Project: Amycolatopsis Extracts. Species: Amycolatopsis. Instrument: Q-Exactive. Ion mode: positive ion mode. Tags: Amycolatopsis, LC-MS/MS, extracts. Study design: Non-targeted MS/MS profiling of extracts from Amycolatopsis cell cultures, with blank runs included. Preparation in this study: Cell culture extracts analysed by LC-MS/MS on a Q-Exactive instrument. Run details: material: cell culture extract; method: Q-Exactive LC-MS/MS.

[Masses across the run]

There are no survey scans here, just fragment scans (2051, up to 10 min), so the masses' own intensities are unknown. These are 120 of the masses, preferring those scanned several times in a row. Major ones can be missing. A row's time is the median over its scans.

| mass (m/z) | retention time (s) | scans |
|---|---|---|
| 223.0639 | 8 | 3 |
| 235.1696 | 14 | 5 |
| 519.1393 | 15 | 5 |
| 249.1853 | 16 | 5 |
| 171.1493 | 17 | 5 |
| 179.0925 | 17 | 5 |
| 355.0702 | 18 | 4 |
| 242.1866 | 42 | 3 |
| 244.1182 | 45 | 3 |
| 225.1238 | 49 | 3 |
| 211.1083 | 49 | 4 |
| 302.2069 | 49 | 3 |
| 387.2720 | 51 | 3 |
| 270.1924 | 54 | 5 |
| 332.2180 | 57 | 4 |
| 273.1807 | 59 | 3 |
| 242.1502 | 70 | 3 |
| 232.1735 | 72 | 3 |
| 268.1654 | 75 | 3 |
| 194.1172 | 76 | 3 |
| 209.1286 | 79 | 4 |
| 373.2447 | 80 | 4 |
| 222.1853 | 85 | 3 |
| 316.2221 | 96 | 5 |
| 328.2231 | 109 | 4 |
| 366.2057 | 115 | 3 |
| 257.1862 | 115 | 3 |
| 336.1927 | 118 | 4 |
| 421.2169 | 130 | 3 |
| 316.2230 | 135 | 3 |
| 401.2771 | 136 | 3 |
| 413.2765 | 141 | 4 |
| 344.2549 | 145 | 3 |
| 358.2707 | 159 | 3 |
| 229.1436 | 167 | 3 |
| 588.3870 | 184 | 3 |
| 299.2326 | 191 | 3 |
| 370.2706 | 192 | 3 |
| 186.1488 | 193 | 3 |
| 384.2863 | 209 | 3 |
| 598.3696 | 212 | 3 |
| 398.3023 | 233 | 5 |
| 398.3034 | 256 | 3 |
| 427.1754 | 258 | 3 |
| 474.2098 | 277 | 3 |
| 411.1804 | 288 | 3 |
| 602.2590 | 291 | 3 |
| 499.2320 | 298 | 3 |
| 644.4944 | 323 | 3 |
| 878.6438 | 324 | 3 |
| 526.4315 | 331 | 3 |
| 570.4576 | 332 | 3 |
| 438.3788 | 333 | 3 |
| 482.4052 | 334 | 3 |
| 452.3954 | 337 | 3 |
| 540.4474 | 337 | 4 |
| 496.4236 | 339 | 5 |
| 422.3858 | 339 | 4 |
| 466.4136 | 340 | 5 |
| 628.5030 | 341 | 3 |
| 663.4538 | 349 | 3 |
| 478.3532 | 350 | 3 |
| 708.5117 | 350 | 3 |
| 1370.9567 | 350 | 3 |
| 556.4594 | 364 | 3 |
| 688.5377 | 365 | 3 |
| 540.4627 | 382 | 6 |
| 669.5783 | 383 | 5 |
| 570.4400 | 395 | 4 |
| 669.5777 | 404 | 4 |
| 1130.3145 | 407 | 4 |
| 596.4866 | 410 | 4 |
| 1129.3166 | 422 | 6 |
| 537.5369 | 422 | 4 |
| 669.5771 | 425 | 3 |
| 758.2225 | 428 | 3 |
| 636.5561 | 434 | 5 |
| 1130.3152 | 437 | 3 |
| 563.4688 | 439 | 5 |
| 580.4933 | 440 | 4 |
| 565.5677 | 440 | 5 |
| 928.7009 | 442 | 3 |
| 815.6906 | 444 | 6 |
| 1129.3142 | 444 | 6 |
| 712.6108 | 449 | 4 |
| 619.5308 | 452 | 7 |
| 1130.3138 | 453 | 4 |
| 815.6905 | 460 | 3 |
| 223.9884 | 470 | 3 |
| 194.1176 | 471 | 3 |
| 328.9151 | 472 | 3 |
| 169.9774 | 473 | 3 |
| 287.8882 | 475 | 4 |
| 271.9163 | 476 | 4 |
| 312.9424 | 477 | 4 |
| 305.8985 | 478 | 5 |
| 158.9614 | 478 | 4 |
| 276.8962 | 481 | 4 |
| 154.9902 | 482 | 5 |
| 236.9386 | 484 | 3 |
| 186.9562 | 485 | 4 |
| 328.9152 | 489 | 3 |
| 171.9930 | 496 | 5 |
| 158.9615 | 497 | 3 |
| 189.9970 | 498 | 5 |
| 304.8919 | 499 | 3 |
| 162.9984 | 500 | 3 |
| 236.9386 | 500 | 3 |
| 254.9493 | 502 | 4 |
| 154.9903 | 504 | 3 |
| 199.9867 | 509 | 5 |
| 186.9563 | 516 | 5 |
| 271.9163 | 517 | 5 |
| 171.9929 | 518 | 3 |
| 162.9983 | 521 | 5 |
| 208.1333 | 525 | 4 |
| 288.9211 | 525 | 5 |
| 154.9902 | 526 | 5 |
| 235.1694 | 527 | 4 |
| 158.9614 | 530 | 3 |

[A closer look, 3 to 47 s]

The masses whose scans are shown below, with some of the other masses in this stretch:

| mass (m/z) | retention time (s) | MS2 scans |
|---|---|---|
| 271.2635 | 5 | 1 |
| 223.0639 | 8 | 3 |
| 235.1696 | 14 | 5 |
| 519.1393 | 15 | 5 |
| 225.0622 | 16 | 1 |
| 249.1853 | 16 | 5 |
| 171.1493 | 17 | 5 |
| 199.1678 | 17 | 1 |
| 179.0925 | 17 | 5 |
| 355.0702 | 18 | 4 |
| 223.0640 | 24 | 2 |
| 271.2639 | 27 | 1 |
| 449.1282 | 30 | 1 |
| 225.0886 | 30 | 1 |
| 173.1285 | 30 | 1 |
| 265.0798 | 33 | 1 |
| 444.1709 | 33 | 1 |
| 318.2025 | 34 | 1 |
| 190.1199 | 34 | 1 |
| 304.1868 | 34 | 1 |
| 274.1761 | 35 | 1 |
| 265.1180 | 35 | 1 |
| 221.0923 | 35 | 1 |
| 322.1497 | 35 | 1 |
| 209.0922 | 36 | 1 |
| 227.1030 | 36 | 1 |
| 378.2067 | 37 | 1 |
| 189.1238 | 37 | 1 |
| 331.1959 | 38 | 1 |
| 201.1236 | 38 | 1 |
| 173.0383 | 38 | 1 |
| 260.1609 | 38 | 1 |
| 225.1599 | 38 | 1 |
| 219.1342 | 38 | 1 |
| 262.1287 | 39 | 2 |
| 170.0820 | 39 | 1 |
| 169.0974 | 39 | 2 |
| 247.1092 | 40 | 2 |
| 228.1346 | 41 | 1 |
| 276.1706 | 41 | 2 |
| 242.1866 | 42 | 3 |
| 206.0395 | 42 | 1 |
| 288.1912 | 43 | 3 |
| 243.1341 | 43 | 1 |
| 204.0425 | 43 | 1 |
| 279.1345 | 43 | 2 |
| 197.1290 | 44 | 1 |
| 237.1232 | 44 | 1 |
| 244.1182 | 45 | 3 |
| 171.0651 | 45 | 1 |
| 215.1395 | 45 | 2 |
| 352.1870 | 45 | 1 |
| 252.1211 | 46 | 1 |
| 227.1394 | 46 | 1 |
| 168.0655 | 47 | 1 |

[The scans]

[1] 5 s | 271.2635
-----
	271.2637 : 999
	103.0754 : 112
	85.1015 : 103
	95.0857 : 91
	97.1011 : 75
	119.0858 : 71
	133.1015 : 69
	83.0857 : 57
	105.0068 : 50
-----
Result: Likely formula C17H34O2 ([M+H]+, ion C17H35O2+). Class: Fatty Acyls.
Fragment ions:
83.0857: C6H11+ loss of C11H24O2
85.1015: C6H13+ loss of C11H22O2
95.0857: C7H11+
97.1011: C7H13+ loss of C10H22O2
103.0754: C5H11O2+ loss of C12H24
271.2637: precursor

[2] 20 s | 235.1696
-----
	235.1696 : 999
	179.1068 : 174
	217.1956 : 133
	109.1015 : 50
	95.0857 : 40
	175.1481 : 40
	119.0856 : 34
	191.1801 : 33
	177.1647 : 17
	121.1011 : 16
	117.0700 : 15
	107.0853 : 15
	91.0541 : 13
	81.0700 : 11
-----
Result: Likely formula C15H22O2 ([M+H]+, ion C15H23O2+).
Fragment ions:
81.0700: C6H9+ loss of C9H14O2
91.0541: C7H7+ loss of C8H16O2
95.0857: C7H11+ loss of C8H12O2
107.0853: C8H11+ loss of C7H12O2
109.1015: C8H13+ loss of C7H10O2
117.0700: C9H9+ loss of C6H14O2
119.0856: C9H11+ loss of C6H12O2
121.1011: C9H13+ loss of C6H10O2
175.1481: C13H19+ loss of C2H4O2
177.1647: C13H21+ loss of C2H2O2
179.1068: C11H15O2+ loss of C4H8
191.1801: C14H23+ loss of CO2
235.1696: precursor
Ranked candidates for C15H22O2 [M+H]+:
48% 3,5-Ditert-butyl-4-hydroxybenzaldehyde, CC(C)(C)c1cc(C=O)cc(C(C)(C)C)c1O
7% 3,5-Di-tert-butylsalicylaldehyde, CC(C)(C)c1cc(C=O)c(O)c(C(C)(C)C)c1
45% not listed

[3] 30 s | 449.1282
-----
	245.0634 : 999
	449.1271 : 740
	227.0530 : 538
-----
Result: Likely formula C16H26O13 ([M+Na]+, ion C16H26NaO13+).
Fragment ions:
227.0530: C8H12NaO6+
245.0634: C8H14NaO7+
449.1271: precursor
Ranked candidates for C16H26O13 [M+Na]+:
15% CC(=O)OCC1OC(OC2(CO)OC(CO)C(O)C2OC(C)=O)C(O)C(O)C1O
10% CC(=O)OCC1OC(OC2(CO)OC(CO)C(OC(C)=O)C2O)C(O)C(O)C1O
4% 6',6''-diacetyl-beta-sophorose, CC(=O)OCC1OC(OC2C(O)OC(COC(C)=O)C(O)C2O)C(O)C(O)C1O
4% CC(=O)OCC1OC(CO)(OC2OC(CO)C(O)C(OC(C)=O)C2O)C(O)C1O
67% not listed

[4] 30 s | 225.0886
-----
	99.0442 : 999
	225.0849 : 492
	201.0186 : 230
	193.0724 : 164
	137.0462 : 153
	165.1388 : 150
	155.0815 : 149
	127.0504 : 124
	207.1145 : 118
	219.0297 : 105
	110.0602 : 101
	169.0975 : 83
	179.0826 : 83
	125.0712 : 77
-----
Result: The ion is C13H14NaO2+. This ion alone may not settle the call.

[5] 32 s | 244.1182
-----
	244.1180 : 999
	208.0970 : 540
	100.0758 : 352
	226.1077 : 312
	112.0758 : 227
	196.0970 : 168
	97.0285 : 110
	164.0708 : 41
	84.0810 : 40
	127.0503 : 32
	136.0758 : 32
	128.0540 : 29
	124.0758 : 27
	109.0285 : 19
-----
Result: The ion is C11H18NO5+. Class: Organooxygen compounds.
Fragment ions:
84.0810: C5H10N+ loss of C6H8O5
97.0285: C5H5O2+ loss of C6H13NO3
100.0758: C5H10NO+ loss of C6H8O4
112.0758: C6H10NO+ loss of C5H8O4
124.0758: C7H10NO+ loss of C4H8O4
136.0758: C8H10NO+ loss of C3H8O4
164.0708: C9H10NO2+
196.0970: C10H14NO3+ loss of CH4O2
208.0970: C11H14NO3+ loss of 2 H2O
226.1077: C11H16NO4+ loss of H2O
244.1180: precursor

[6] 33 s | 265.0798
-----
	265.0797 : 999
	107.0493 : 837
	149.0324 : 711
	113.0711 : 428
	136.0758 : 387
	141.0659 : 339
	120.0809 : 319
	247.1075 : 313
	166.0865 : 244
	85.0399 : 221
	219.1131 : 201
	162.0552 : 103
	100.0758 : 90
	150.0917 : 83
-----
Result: [M+Na]+ of C10H14N2O5; probably Thymidine, Cc1cn(C2CC(O)C(CO)O2)c(=O)[nH]c1=O or a near isomer.
Fragment ions:
85.0399: C3H5N2O+ loss of C7H9NaO4
100.0758: C5H10NO+ loss of C5H4NNaO4
107.0493: C7H7O+ loss of C3H7N2NaO4
113.0711: C5H9N2O+ loss of C5H5NaO4
120.0809: C8H10N+ loss of C2H4NNaO5
136.0758: C8H10NO+ loss of C2H4NNaO4
141.0659: C6H9N2O2+ loss of C4H5NaO3
149.0324: C5H6N2NaO2+ loss of C5H8O3
150.0917: C9H12NO+ loss of CH2NNaO4
162.0552: C9H8NO2+
166.0865: C9H12NO2+ loss of CH2NNaO3
265.0797: precursor
Ranked candidates for C10H14N2O5 [M+Na]+:
36% Thymidine, Cc1cn(C2CC(O)C(CO)O2)c(=O)[nH]c1=O
3% Cc1cn(C2OCC(O)C2CO)c(=O)nc1O
61% not listed

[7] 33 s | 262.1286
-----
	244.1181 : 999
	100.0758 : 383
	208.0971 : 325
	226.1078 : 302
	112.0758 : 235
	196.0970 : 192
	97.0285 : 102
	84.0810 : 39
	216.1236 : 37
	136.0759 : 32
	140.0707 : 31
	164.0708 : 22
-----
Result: Likely formula C11H19NO6 ([M+H]+, ion C11H20NO6+). Class: Organooxygen compounds.
Fragment ions:
97.0285: C5H5O2+ loss of C6H15NO4
100.0758: C5H10NO+ loss of C6H10O5
112.0758: C6H10NO+ loss of C5H10O5
196.0970: C10H14NO3+
208.0971: C11H14NO3+ loss of 3 H2O
226.1078: C11H16NO4+ loss of 2 H2O
244.1181: C11H18NO5+ loss of H2O
Ranked candidates for C11H19NO6 [M+H]+:
12% O=C1CCCCN1CC1(O)OC(CO)C(O)C1O (in silico)
7% CC1CCC(=O)N1CC1(O)OCC(O)C(O)C1O
5% O=C1CCCCN1CC1(O)OCC(O)C(O)C1O (in silico)
5% O=C1CCCCN1C1OC(CO)C(O)C(O)C1O
71% not listed

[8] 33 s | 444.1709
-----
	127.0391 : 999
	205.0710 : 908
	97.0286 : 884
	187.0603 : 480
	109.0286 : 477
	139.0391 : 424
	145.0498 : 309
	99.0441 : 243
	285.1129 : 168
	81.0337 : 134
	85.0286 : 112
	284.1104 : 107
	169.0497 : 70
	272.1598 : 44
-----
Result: Likely formula C16H26O13 ([M+NH4]+, ion C16H30NO13+).
Fragment ions:
81.0337: C5H5O+
85.0286: C4H5O2+
97.0286: C5H5O2+
99.0441: C5H7O2+
109.0286: C6H5O2+
127.0391: C6H7O3+
139.0391: C7H7O3+
145.0498: C6H9O4+
169.0497: C8H9O4+
187.0603: C8H11O5+
205.0710: C8H13O6+
Ranked candidates for C16H26O13 [M+NH4]+:
6% CC(=O)OCC1OC(OC2(CO)OC(CO)C(OC(C)=O)C2O)C(O)C(O)C1O
5% CC(=O)OCC1OC(OC2(CO)OC(CO)C(O)C2OC(C)=O)C(O)C(O)C1O
4% CC(=O)OCC1OC(OC2OC(COC(C)=O)C(O)C(O)C2O)C(O)C(O)C1O
3% CC(=O)OCC1OC(OC2(CO)OC(COC(C)=O)C(O)C2O)C(O)C(O)C1O
82% not listed

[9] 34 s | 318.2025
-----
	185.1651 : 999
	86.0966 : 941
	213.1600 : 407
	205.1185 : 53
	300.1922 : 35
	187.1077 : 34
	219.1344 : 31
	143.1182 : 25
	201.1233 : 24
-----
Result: [M+H]+ of C14H27N3O5; a weak lead is Ile-Ser-Val, CCC(C)C(N)C(=O)NC(CO)C(=O)NC(C(=O)O)C(C)C or something close to it. Class: Polypeptides.
Fragment ions:
86.0966: C5H12N+
185.1651: C10H21N2O+ loss of C4H7NO4
205.1185: C8H17N2O4+ loss of C6H11NO
213.1600: C11H21N2O2+ loss of C3H7NO3

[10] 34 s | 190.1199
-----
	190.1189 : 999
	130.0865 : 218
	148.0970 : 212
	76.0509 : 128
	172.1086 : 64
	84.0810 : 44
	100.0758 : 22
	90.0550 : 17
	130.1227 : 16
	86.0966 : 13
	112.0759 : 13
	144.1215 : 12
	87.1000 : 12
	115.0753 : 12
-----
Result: Precursor loses H2O to 172.1086. Low-mass fragments fit 148.0970 C6H14NO3+, 130.0865 C6H12NO2+, 112.0759 C6H10NO+, 100.0758 C5H10NO+, 90.0550 C3H8NO2+, 86.0966 C5H12N+, 84.0810 C5H10N+. No formula scored well. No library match.

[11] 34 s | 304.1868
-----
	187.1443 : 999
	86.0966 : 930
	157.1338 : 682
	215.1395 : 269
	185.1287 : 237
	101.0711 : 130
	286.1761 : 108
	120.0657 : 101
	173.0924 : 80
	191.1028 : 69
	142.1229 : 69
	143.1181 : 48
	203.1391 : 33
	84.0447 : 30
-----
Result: Likely formula C13H25N3O5 ([M+H]+, ion C13H26N3O5+). Class: Polypeptides.
Fragment ions:
86.0966: C5H12N+
101.0711: C4H9N2O+
120.0657: C4H10NO3+ loss of C9H16N2O2
142.1229: C8H16NO+ loss of C5H10N2O4
143.1181: C7H15N2O+ loss of C6H11NO4
157.1338: C8H17N2O+ loss of C5H9NO4
173.0924: C7H13N2O3+ loss of C6H13NO2
185.1287: C9H17N2O2+ loss of C4H9NO3
187.1443: C9H19N2O2+ loss of C4H7NO3
191.1028: C7H15N2O4+ loss of C6H11NO
215.1395: C10H19N2O3+ loss of C3H7NO2
286.1761: C13H24N3O4+ loss of H2O
Ranked candidates for C13H25N3O5 [M+H]+:
11% Leu-Ala-Thr, CC(C)CC(N)C(=O)NC(C)C(=O)NC(C(=O)O)C(C)O
89% not listed

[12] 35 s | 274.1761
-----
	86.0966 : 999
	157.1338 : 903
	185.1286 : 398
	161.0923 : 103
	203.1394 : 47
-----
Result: Likely formula C12H23N3O4 ([M+H]+, ion C12H24N3O4+). Class: Polypeptides.
Fragment ions:
86.0966: C5H12N+ loss of C7H12N2O4
157.1338: C8H17N2O+ loss of C4H7NO3
161.0923: C6H13N2O3+ loss of C6H11NO
185.1286: C9H17N2O2+ loss of C3H7NO2
203.1394: C9H19N2O3+ loss of C3H5NO
Ranked candidates for C12H23N3O4 [M+H]+:
13% Ile-Ala-Ala, CCC(C)C(N)C(=O)NC(C)C(=O)NC(C)C(=O)O
7% Leu-Ala-Ala, CC(C)CC(N)C(=O)NC(C)C(=O)NC(C)C(=O)O
5% Ala-Ile-Ala, CCC(C)C(NC(=O)C(C)N)C(=O)NC(C)C(=O)O
3% Ala-Leu-Ala, CC(C)CC(NC(=O)C(C)N)C(=O)NC(C)C(=O)O
72% not listed

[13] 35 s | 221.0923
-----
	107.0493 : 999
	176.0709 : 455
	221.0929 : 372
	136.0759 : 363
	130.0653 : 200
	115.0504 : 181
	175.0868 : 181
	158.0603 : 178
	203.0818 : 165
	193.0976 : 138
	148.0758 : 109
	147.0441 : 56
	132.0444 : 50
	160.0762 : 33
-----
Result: Likely formula C11H12N2O3 ([M+H]+, ion C11H13N2O3+).
Fragment ions:
107.0493: C7H7O+ loss of C4H6N2O2
115.0504: C4H7N2O2+ loss of C7H6O
130.0653: C9H8N+ loss of C2H5NO3
132.0444: C8H6NO+ loss of C3H7NO2
136.0759: C8H10NO+ loss of C3H3NO2
147.0441: C9H7O2+ loss of C2H6N2O
148.0758: C9H10NO+ loss of C2H3NO2
158.0603: C10H8NO+ loss of CH5NO2
175.0868: C10H11N2O+ loss of CH2O2
176.0709: C10H10NO2+ loss of CH3NO
193.0976: C10H13N2O2+ loss of CO
203.0818: C11H11N2O2+ loss of H2O
221.0929: precursor
Ranked candidates for C11H12N2O3 [M+H]+:
31% O=C1CNC(=O)C(Cc2ccc(O)cc2)N1
69% not listed

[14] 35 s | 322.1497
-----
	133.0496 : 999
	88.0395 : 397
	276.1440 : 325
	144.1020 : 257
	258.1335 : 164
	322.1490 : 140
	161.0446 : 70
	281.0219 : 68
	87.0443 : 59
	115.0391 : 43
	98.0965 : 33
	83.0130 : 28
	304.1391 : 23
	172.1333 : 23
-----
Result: Likely formula C13H23NO8 ([M+H]+, ion C13H24NO8+). Class: Carboxylic acids and derivatives.
Fragment ions:
87.0443: C4H7O2+
88.0395: C3H6NO2+
115.0391: C5H7O3+
133.0496: C5H9O4+ loss of C8H15NO4
144.1020: C7H14NO2+ loss of C6H10O6
161.0446: C6H9O5+ loss of C7H15NO3
258.1335: C12H20NO5+ loss of CH2O2 + H2O
276.1440: C12H22NO6+ loss of CH2O2
322.1490: precursor

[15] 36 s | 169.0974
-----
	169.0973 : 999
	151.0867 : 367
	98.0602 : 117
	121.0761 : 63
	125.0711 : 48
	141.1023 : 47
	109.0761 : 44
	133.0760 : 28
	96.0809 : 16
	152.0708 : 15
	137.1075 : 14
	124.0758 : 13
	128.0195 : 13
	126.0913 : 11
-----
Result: The ion is C8H13N2O2+.
Fragment ions:
96.0809: C6H10N+ loss of C2H3NO2
98.0602: C5H8NO+ loss of C3H5NO
109.0761: C6H9N2+ loss of C2H4O2
121.0761: C7H9N2+ loss of CH4O2
125.0711: C6H9N2O+ loss of C2H4O
133.0760: C8H9N2+ loss of 2 H2O
141.1023: C7H13N2O+ loss of CO
151.0867: C8H11N2O+ loss of H2O
152.0708: C8H10NO2+ loss of NH3
169.0973: precursor
Ranked candidates for C8H12N2O2 [M+H]+:
15% Cyclo(-Ala-Pro), CC1N=C(O)C2CCCN2C1=O
85% not listed

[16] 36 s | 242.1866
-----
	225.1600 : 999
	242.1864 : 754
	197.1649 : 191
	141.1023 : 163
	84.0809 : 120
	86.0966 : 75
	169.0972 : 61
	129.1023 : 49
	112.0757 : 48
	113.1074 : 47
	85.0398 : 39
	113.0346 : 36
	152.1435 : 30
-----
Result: Likely formula C12H23N3O2 ([M+H]+, ion C12H24N3O2+).
Fragment ions:
84.0809: C5H10N+ loss of C7H14N2O2
86.0966: C5H12N+ loss of C7H12N2O2
112.0757: C6H10NO+ loss of C6H14N2O
113.1074: C6H13N2+ loss of C6H11NO2
129.1023: C6H13N2O+ loss of C6H11NO
141.1023: C7H13N2O+ loss of C5H11NO
169.0972: C8H13N2O2+ loss of C4H11N
197.1649: C11H21N2O+ loss of CH3NO
225.1600: C12H21N2O2+ loss of NH3
242.1864: precursor
Ranked candidates for C12H23N3O2 [M+H]+:
40% 3-(4-aminobutyl)-6-(2-methylpropyl)piperazine-2,5-dione, CC(C)CC1NC(=O)C(CCCCN)NC1=O
10% 3-(4-aminobutyl)-6-[(2S)-butan-2-yl]piperazine-2,5-dione, CCC(C)C1NC(=O)C(CCCCN)NC1=O (in silico)
50% not listed

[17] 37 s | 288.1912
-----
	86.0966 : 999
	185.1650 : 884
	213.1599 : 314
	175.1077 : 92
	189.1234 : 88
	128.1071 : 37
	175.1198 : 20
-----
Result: Likely formula C13H25N3O4 ([M+H]+, ion C13H26N3O4+). Class: Polypeptides.
Fragment ions:
86.0966: C5H12N+
175.1077: C7H15N2O3+ loss of C6H11NO
185.1650: C10H21N2O+ loss of C3H5NO3
189.1234: C8H17N2O3+ loss of C5H9NO
213.1599: C11H21N2O2+ loss of C2H5NO2

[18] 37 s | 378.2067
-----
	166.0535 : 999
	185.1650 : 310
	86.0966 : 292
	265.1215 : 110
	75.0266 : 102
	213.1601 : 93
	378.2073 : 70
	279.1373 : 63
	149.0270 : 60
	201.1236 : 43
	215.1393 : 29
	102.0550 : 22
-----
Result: Likely formula C16H31N3O5S ([M+H]+, ion C16H32N3O5S+). Class: Polypeptides.
Fragment ions:
75.0266: C3H7S+
86.0966: C5H12N+
149.0270: C5H9O3S+
166.0535: C5H12NO3S+
185.1650: C10H21N2O+ loss of C6H11NO4S
201.1236: C9H17N2O3+ loss of C7H15NO2S
213.1601: C11H21N2O2+ loss of C5H11NO3S
265.1215: C10H21N2O4S+ loss of C6H11NO
279.1373: C11H23N2O4S+ loss of C5H9NO
378.2073: precursor
Ranked candidates for C16H31N3O5S [M+H]+:
12% CC(C)CC(N)C(=O)NC(C(=O)NC(CCS(C)=O)C(=O)O)C(C)C (in silico)
7% CCC(C)C(N)C(=O)NC(C(=O)NC(CCS(C)=O)C(=O)O)C(C)C (in silico)
81% not listed

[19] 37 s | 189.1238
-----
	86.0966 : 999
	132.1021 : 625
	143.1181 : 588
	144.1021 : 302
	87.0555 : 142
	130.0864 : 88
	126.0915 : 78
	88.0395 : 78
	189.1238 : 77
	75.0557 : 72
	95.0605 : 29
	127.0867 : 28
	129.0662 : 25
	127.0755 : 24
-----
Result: Likely formula C8H16N2O3 ([M+H]+, ion C8H17N2O3+). Class: Carboxylic acids and derivatives.
Fragment ions:
75.0557: C2H7N2O+ loss of C6H10O2
86.0966: C5H12N+ loss of C3H5NO3
87.0555: C3H7N2O+ loss of C5H10O2
88.0395: C3H6NO2+ loss of C5H11NO
126.0915: C7H12NO+ loss of CH5NO2
130.0864: C6H12NO2+ loss of C2H5NO
132.1021: C6H14NO2+ loss of C2H3NO
143.1181: C7H15N2O+ loss of CH2O2
144.1021: C7H14NO2+ loss of CH3NO
189.1238: precursor
Ranked candidates for C8H16N2O3 [M+H]+:
15% Gly-Ile, CCC(C)C(NC(=O)CN)C(=O)O
12% Gly-Leu, CC(C)CC(NC(=O)CN)C(=O)O
73% not listed

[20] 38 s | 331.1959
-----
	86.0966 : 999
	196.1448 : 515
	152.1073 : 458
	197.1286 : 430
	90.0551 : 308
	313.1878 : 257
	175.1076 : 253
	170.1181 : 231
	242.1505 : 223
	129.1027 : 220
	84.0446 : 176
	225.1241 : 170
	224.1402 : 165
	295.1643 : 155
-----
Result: Likely formula C14H26N4O5 ([M+H]+, ion C14H27N4O5+).
Fragment ions:
84.0446: C4H6NO+
86.0966: C5H12N+
90.0551: C3H8NO2+
129.1027: C6H13N2O+
152.1073: C9H14NO+ loss of C5H13N3O4
170.1181: C9H16NO2+ loss of C5H11N3O3
175.1076: C7H15N2O3+ loss of C7H12N2O2
196.1448: C10H18N3O+ loss of C4H9NO4
197.1286: C10H17N2O2+ loss of C4H10N2O3
224.1402: C11H18N3O2+ loss of C3H9NO3
225.1241: C11H17N2O3+ loss of C3H10N2O2
242.1505: C11H20N3O3+ loss of C3H7NO2
313.1878: C14H25N4O4+ loss of H2O
Ranked candidates for C14H26N4O5 [M+H]+:
19% Gln-Leu-Ala, CC(C)CC(NC(=O)C(N)CCC(N)=O)C(=O)NC(C)C(=O)O
81% not listed

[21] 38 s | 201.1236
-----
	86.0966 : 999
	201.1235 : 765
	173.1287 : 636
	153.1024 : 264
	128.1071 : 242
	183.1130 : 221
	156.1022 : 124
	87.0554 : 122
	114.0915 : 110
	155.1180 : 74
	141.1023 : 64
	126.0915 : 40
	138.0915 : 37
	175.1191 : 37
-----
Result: The ion is C9H17N2O3+. Class: Carboxylic acids and derivatives. Possibly formed in the source.
Fragment ions:
86.0966: C5H12N+ loss of C4H5NO3
87.0554: C3H7N2O+ loss of C6H10O2
114.0915: C6H12NO+ loss of C3H5NO2
128.1071: C7H14NO+ loss of C2H3NO2
141.1023: C7H13N2O+ loss of C2H4O2
153.1024: C8H13N2O+ loss of CH4O2
155.1180: C8H15N2O+ loss of CH2O2
156.1022: C8H14NO2+ loss of CH3NO
173.1287: C8H17N2O2+ loss of CO
183.1130: C9H15N2O2+ loss of H2O
201.1235: precursor

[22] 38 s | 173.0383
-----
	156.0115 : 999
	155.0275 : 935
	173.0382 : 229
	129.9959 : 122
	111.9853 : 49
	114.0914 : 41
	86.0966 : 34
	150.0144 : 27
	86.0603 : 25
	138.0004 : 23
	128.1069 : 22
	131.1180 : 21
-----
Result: Likely formula C6H8N2O2S ([M+H]+, ion C6H9N2O2S+). Class: Azoles.
Fragment ions:
111.9853: C4H2NOS+ loss of C2H7NO
129.9959: C4H4NO2S+ loss of C2H5N
155.0275: C6H7N2OS+ loss of H2O
156.0115: C6H6NO2S+ loss of NH3
173.0382: precursor
Ranked candidates for C6H8N2O2S [M+H]+:
10% 2-aminoethyl 1,3-thiazole-4-carboxylate, NCCOC(=O)c1cscn1
90% not listed

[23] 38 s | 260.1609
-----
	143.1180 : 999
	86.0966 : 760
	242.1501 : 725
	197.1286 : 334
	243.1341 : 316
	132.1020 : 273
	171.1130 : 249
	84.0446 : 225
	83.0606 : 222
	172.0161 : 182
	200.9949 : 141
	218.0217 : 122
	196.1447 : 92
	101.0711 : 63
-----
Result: Likely formula C11H21N3O4 ([M+H]+, ion C11H22N3O4+). Class: Carboxylic acids and derivatives.
Fragment ions:
83.0606: C4H7N2+ loss of C7H15NO4
84.0446: C4H6NO+ loss of C7H16N2O3
86.0966: C5H12N+ loss of C6H10N2O4
101.0711: C4H9N2O+ loss of C7H13NO3
132.1020: C6H14NO2+ loss of C5H8N2O2
143.1180: C7H15N2O+ loss of C4H7NO3
171.1130: C8H15N2O2+ loss of C3H7NO2
196.1447: C10H18N3O+ loss of CH2O2 + H2O
197.1286: C10H17N2O2+ loss of CH5NO2
242.1501: C11H20N3O3+ loss of H2O
243.1341: C11H19N2O4+ loss of NH3
Ranked candidates for C11H21N3O4 [M+H]+:
13% Gln-Ile, CCC(C)C(NC(=O)C(N)CCC(N)=O)C(=O)O
4% Gln-Leu, CC(C)CC(NC(=O)C(N)CCC(N)=O)C(=O)O
83% not listed

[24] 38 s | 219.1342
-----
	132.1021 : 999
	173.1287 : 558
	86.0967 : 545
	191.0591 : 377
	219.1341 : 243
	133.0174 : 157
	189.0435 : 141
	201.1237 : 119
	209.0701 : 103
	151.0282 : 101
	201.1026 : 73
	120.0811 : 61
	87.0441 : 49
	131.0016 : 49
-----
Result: [M+H]+ of C9H18N2O4; a weak lead is Serylleucine, CC(C)CC(NC(=O)C(N)CO)C(=O)O or something close to it. Class: Carboxylic acids and derivatives.
Fragment ions:
86.0967: C5H12N+ loss of C4H7NO4
87.0441: C4H7O2+ loss of C5H12N2O2
120.0811: C8H10N+
132.1021: C6H14NO2+ loss of C3H5NO2
173.1287: C8H17N2O2+ loss of CH2O2
201.1237: C9H17N2O3+ loss of H2O
219.1341: precursor

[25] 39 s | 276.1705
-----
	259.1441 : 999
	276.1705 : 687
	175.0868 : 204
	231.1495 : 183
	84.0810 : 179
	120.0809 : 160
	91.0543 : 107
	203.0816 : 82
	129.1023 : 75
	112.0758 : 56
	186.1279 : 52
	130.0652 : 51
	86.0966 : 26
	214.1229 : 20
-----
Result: The ion is C15H22N3O2+. Class: Carboxylic acids and derivatives.
Fragment ions:
84.0810: C5H10N+ loss of C10H12N2O2
91.0543: C7H7+ loss of C8H15N3O2
112.0758: C6H10NO+ loss of C9H12N2O
120.0809: C8H10N+ loss of C7H12N2O2
129.1023: C6H13N2O+ loss of C9H9NO
130.0652: C9H8N+ loss of C6H14N2O2
175.0868: C10H11N2O+ loss of C5H11NO
186.1279: C13H16N+ loss of C2H6N2O2
203.0816: C11H11N2O2+ loss of C4H11N
231.1495: C14H19N2O+ loss of CH3NO
259.1441: C15H19N2O2+ loss of NH3
276.1705: precursor
Ranked candidates for C15H21N3O2 [M+H]+:
41% 3-(4-aminobutyl)-6-benzylpiperazine-2,5-dione, NCCCCC1NC(=O)C(Cc2ccccc2)NC1=O
59% not listed

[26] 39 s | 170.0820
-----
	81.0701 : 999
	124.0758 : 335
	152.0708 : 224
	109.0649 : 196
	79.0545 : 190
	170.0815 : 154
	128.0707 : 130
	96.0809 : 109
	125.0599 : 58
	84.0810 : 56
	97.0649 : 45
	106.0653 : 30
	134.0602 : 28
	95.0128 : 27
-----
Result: The ion is C8H12NO3+.
Fragment ions:
79.0545: C6H7+ loss of C2H5NO3
81.0701: C6H9+ loss of C2H3NO3
84.0810: C5H10N+ loss of C3H2O3
96.0809: C6H10N+ loss of C2H2O3
97.0649: C6H9O+ loss of C2H3NO2
109.0649: C7H9O+ loss of CH3NO2
124.0758: C7H10NO+ loss of CH2O2
125.0599: C7H9O2+ loss of CH3NO
128.0707: C6H10NO2+ loss of C2H2O
152.0708: C8H10NO2+ loss of H2O
170.0815: precursor

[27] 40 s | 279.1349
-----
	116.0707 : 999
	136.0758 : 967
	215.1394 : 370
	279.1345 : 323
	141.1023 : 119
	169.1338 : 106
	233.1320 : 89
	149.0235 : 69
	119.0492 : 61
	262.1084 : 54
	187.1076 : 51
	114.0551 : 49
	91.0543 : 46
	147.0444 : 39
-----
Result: Likely formula C14H18N2O4 ([M+H]+, ion C14H19N2O4+).
Fragment ions:
91.0543: C7H7+ loss of C7H12N2O4
114.0551: C5H8NO2+ loss of C9H11NO2
116.0707: C5H10NO2+ loss of C9H9NO2
119.0492: C8H7O+ loss of C6H12N2O3
136.0758: C8H10NO+ loss of C6H9NO3
141.1023: C7H13N2O+ loss of C7H6O3
149.0235: C8H5O3+ loss of C6H14N2O
187.1076: C8H15N2O3+ loss of C6H4O
262.1084: C14H16NO4+ loss of NH3
279.1345: precursor

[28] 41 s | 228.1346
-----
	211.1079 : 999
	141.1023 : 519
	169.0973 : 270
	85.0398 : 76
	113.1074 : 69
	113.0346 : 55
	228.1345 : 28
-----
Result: Likely formula C10H17N3O3 ([M+H]+, ion C10H18N3O3+). Class: Carboxylic acids and derivatives.
Fragment ions:
85.0398: C3H5N2O+ loss of C7H13NO2
113.0346: C4H5N2O2+ loss of C6H13NO
113.1074: C6H13N2+ loss of C4H5NO3
141.1023: C7H13N2O+ loss of C3H5NO2
169.0973: C8H13N2O2+ loss of C2H5NO
211.1079: C10H15N2O3+ loss of NH3
228.1345: precursor
Ranked candidates for C10H17N3O3 [M+H]+:
39% Cordycedipeptide A, CCC(C)C1NC(=O)C(CC(N)=O)NC1=O
20% CC(C)CC1NC(=O)C(CC(N)=O)NC1=O
41% not listed

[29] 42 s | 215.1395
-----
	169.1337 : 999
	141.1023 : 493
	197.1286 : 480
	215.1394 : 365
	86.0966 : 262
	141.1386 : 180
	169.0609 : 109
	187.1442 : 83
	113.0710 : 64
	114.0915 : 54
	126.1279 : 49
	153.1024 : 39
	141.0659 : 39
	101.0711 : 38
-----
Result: The ion is C10H19N2O3+.
Fragment ions:
86.0966: C5H12N+ loss of C5H7NO3
113.0710: C5H9N2O+ loss of C5H10O2
114.0915: C6H12NO+ loss of C4H7NO2
126.1279: C8H16N+ loss of C2H3NO3
141.1023: C7H13N2O+ loss of C3H6O2
141.1386: C8H17N2+ loss of C2H2O3
169.1337: C9H17N2O+ loss of CH2O2
187.1442: C9H19N2O2+ loss of CO
197.1286: C10H17N2O2+ loss of H2O
215.1394: precursor

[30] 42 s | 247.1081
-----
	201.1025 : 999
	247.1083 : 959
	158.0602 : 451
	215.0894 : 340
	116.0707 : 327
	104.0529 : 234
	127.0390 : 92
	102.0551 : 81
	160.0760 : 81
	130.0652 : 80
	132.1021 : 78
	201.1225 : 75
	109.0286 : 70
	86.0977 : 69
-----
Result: Likely formula C13H14N2O3 ([M+H]+, ion C13H15N2O3+). Class: Carboxylic acids and derivatives.
Fragment ions:
102.0551: C4H8NO2+ loss of C9H7NO
109.0286: C6H5O2+ loss of C7H10N2O
116.0707: C5H10NO2+ loss of C8H5NO
127.0390: C6H7O3+ loss of C7H8N2
130.0652: C9H8N+ loss of C4H7NO3
158.0602: C10H8NO+ loss of C3H7NO2
160.0760: C10H10NO+ loss of C3H5NO2
201.1025: C12H13N2O+ loss of CH2O2
247.1083: precursor
Ranked candidates for C13H14N2O3 [M+H]+:
13% CC1NC(C(=O)O)CC12C(=O)Nc1ccccc12 (in silico)
87% not listed

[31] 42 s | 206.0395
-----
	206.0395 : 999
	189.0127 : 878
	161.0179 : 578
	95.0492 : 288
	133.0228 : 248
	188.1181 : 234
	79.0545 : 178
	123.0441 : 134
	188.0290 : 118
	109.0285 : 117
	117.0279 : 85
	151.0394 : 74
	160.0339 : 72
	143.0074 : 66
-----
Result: Ion formula probably C8H11ClNO3+. The selected precursor is its M+2 isotope peak.

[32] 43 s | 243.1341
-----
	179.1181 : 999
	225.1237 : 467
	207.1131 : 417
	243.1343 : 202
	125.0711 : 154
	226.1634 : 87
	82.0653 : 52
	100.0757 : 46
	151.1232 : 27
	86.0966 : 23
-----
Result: Elutes with scan 23, and together they fit one molecule, C11H21N3O4, as [M+H]+ there and [M+H-NH3]+ here. So this ion is probably C11H19N2O4+.
Fragment ions:
82.0653: C5H8N+ loss of C6H11NO4
100.0757: C5H10NO+ loss of C6H9NO3
125.0711: C6H9N2O+ loss of C5H10O3
179.1181: C10H15N2O+ loss of CH2O2 + H2O
207.1131: C11H15N2O2+ loss of 2 H2O
225.1237: C11H17N2O3+ loss of H2O
243.1343: precursor

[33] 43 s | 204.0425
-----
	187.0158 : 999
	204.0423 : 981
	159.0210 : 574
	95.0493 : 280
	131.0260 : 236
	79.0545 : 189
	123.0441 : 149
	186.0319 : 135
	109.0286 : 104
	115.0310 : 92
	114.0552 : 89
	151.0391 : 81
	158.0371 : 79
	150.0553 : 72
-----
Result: The ion is C8H11ClNO3+.
Fragment ions:
79.0545: C6H7+ loss of C2H4ClNO3
95.0493: C6H7O+ loss of C2H4ClNO2
109.0286: C6H5O2+ loss of C2H6ClNO
114.0552: C5H8NO2+ loss of C3H3ClO
115.0310: C6H8Cl+ loss of C2H3NO3
123.0441: C7H7O2+ loss of CH4ClNO
131.0260: C6H8ClO+ loss of C2H3NO2
150.0553: C8H8NO2+
158.0371: C7H9ClNO+ loss of CH2O2
159.0210: C7H8ClO2+ loss of CH3NO
186.0319: C8H9ClNO2+ loss of H2O
187.0158: C8H8ClO3+ loss of NH3
204.0423: precursor

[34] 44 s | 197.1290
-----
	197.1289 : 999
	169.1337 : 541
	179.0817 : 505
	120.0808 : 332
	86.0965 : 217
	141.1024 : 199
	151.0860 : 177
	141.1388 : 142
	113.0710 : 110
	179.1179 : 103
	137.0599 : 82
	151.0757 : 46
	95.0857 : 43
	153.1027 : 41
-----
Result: Ion formula probably C10H17N2O2+.
Fragment ions:
86.0965: C5H12N+ loss of C5H5NO2
95.0857: C7H11+ loss of C3H6N2O2
113.0710: C5H9N2O+ loss of C5H8O
120.0808: C8H10N+ loss of C2H7NO2
137.0599: C8H9O2+ loss of C2H8N2
141.1024: C7H13N2O+ loss of C3H4O
141.1388: C8H17N2+ loss of C2O2
151.0757: C9H11O2+ loss of CH6N2
151.0860: C8H11N2O+ loss of C2H6O
153.1027: C8H13N2O+ loss of C2H4O
169.1337: C9H17N2O+ loss of CO
179.1179: C10H15N2O+ loss of H2O
197.1289: precursor

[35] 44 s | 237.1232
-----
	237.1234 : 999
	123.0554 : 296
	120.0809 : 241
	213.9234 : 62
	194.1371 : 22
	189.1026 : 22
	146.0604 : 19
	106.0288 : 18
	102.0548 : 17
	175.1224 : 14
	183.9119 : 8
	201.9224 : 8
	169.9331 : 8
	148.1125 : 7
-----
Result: Ion formula probably C12H17N2O3+.
Fragment ions:
102.0548: C4H8NO2+ loss of C8H9NO
106.0288: C6H4NO+ loss of C6H13NO2
120.0809: C8H10N+ loss of C4H7NO3
123.0554: C6H7N2O+ loss of C6H10O2
146.0604: C9H8NO+ loss of C3H9NO2
175.1224: C11H15N2+ loss of CH2O3
189.1026: C11H13N2O+ loss of CH4O2
237.1234: precursor

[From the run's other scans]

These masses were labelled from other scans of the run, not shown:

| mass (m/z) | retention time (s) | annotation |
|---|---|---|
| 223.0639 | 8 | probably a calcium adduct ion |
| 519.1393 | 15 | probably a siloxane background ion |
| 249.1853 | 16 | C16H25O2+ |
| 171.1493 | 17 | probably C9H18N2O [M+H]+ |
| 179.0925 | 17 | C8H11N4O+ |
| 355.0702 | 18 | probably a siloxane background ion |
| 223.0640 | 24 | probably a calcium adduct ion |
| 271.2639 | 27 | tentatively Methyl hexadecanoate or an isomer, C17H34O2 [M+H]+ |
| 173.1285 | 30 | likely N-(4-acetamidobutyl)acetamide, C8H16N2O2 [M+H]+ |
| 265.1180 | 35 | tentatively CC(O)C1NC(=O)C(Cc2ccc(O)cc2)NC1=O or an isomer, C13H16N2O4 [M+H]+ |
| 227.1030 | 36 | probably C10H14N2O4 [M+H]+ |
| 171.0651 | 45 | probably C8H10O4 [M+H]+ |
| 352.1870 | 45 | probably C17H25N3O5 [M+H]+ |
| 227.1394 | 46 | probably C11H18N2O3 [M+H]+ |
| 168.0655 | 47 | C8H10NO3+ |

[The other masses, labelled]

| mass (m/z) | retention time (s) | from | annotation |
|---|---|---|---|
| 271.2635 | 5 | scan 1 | probably C17H34O2 [M+H]+ |
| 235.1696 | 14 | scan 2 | probably C15H22O2 [M+H]+ |
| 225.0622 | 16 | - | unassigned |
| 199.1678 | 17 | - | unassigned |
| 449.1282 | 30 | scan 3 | probably C16H26O13 [M+Na]+ |
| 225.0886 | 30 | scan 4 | probably C13H14NaO2+ |
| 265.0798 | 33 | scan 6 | likely Thymidine or an isomer, C10H14N2O5 [M+Na]+ |
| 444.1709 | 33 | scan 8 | probably C16H26O13 [M+NH4]+ |
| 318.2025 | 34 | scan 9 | tentatively Ile-Ser-Val or an isomer, C14H27N3O5 [M+H]+ |
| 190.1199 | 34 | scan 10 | unassigned |
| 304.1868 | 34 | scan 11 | probably C13H25N3O5 [M+H]+ |
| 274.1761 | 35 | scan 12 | probably C12H23N3O4 [M+H]+ |
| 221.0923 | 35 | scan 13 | probably C11H12N2O3 [M+H]+ |
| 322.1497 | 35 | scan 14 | probably C13H23NO8 [M+H]+ |
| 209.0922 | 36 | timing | probably [M+H-H2O]+ of the molecule that gives 227.1030 (C10H14N2O4) |
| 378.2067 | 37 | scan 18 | probably C16H31N3O5S [M+H]+ |
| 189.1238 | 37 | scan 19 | probably C8H16N2O3 [M+H]+ |
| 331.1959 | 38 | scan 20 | probably C14H26N4O5 [M+H]+ |
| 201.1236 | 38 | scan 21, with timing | probably [M+H-H2O]+ of the molecule that gives 219.1342 (tentatively Serylleucine or an isomer) |
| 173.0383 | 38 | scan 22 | probably C6H8N2O2S [M+H]+ |
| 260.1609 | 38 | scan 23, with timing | probably [M+NH4]+ of the molecule that gives 243.1341 (C11H18N2O4) |
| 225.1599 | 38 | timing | probably [M+H-NH3]+ of the molecule that gives 242.1866 (C12H23N3O2) |
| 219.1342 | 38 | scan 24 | tentatively Serylleucine or an isomer, C9H18N2O4 [M+H]+ |
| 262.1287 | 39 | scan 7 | probably C11H19NO6 [M+H]+ |
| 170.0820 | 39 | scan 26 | C8H12NO3+ |
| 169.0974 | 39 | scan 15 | C8H13N2O2+ |
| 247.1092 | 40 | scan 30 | probably C13H14N2O3 [M+H]+ |
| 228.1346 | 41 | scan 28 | probably C10H17N3O3 [M+H]+ |
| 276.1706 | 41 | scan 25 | C15H22N3O2+ |
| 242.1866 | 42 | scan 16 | probably C12H23N3O2 [M+H]+ |
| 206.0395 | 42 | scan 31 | perhaps an isotope peak of C8H11ClNO3+ |
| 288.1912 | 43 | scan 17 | probably C13H25N3O4 [M+H]+ |
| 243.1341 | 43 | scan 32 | probably C11H18N2O4 [M+H]+ |
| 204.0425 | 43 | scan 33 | C8H11ClNO3+ |
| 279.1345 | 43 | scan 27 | probably C14H18N2O4 [M+H]+ |
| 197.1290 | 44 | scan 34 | tentatively C10H17N2O2+ |
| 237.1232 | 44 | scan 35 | tentatively C12H17N2O3+ |
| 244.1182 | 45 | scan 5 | C11H18NO5+ |
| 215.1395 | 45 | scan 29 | C10H19N2O3+ |
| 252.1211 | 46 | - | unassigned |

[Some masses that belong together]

- At 36 s, 2 masses probably come from one molecule, C10H14N2O4: 227.1030 [M+H]+ and 209.0922 [M+H-H2O]+.
- At 38 s, 2 masses probably come from one molecule, tentatively Serylleucine or an isomer (C9H18N2O4): 219.1342 [M+H]+ and 201.1236 [M+H-H2O]+.
- At 42 s, 2 masses probably come from one molecule, C12H23N3O2: 242.1866 [M+H]+ and 225.1599 [M+H-NH3]+.
- At 43 s, 2 masses probably come from one molecule, C11H18N2O4: 243.1341 [M+H]+ and 260.1609 [M+NH4]+.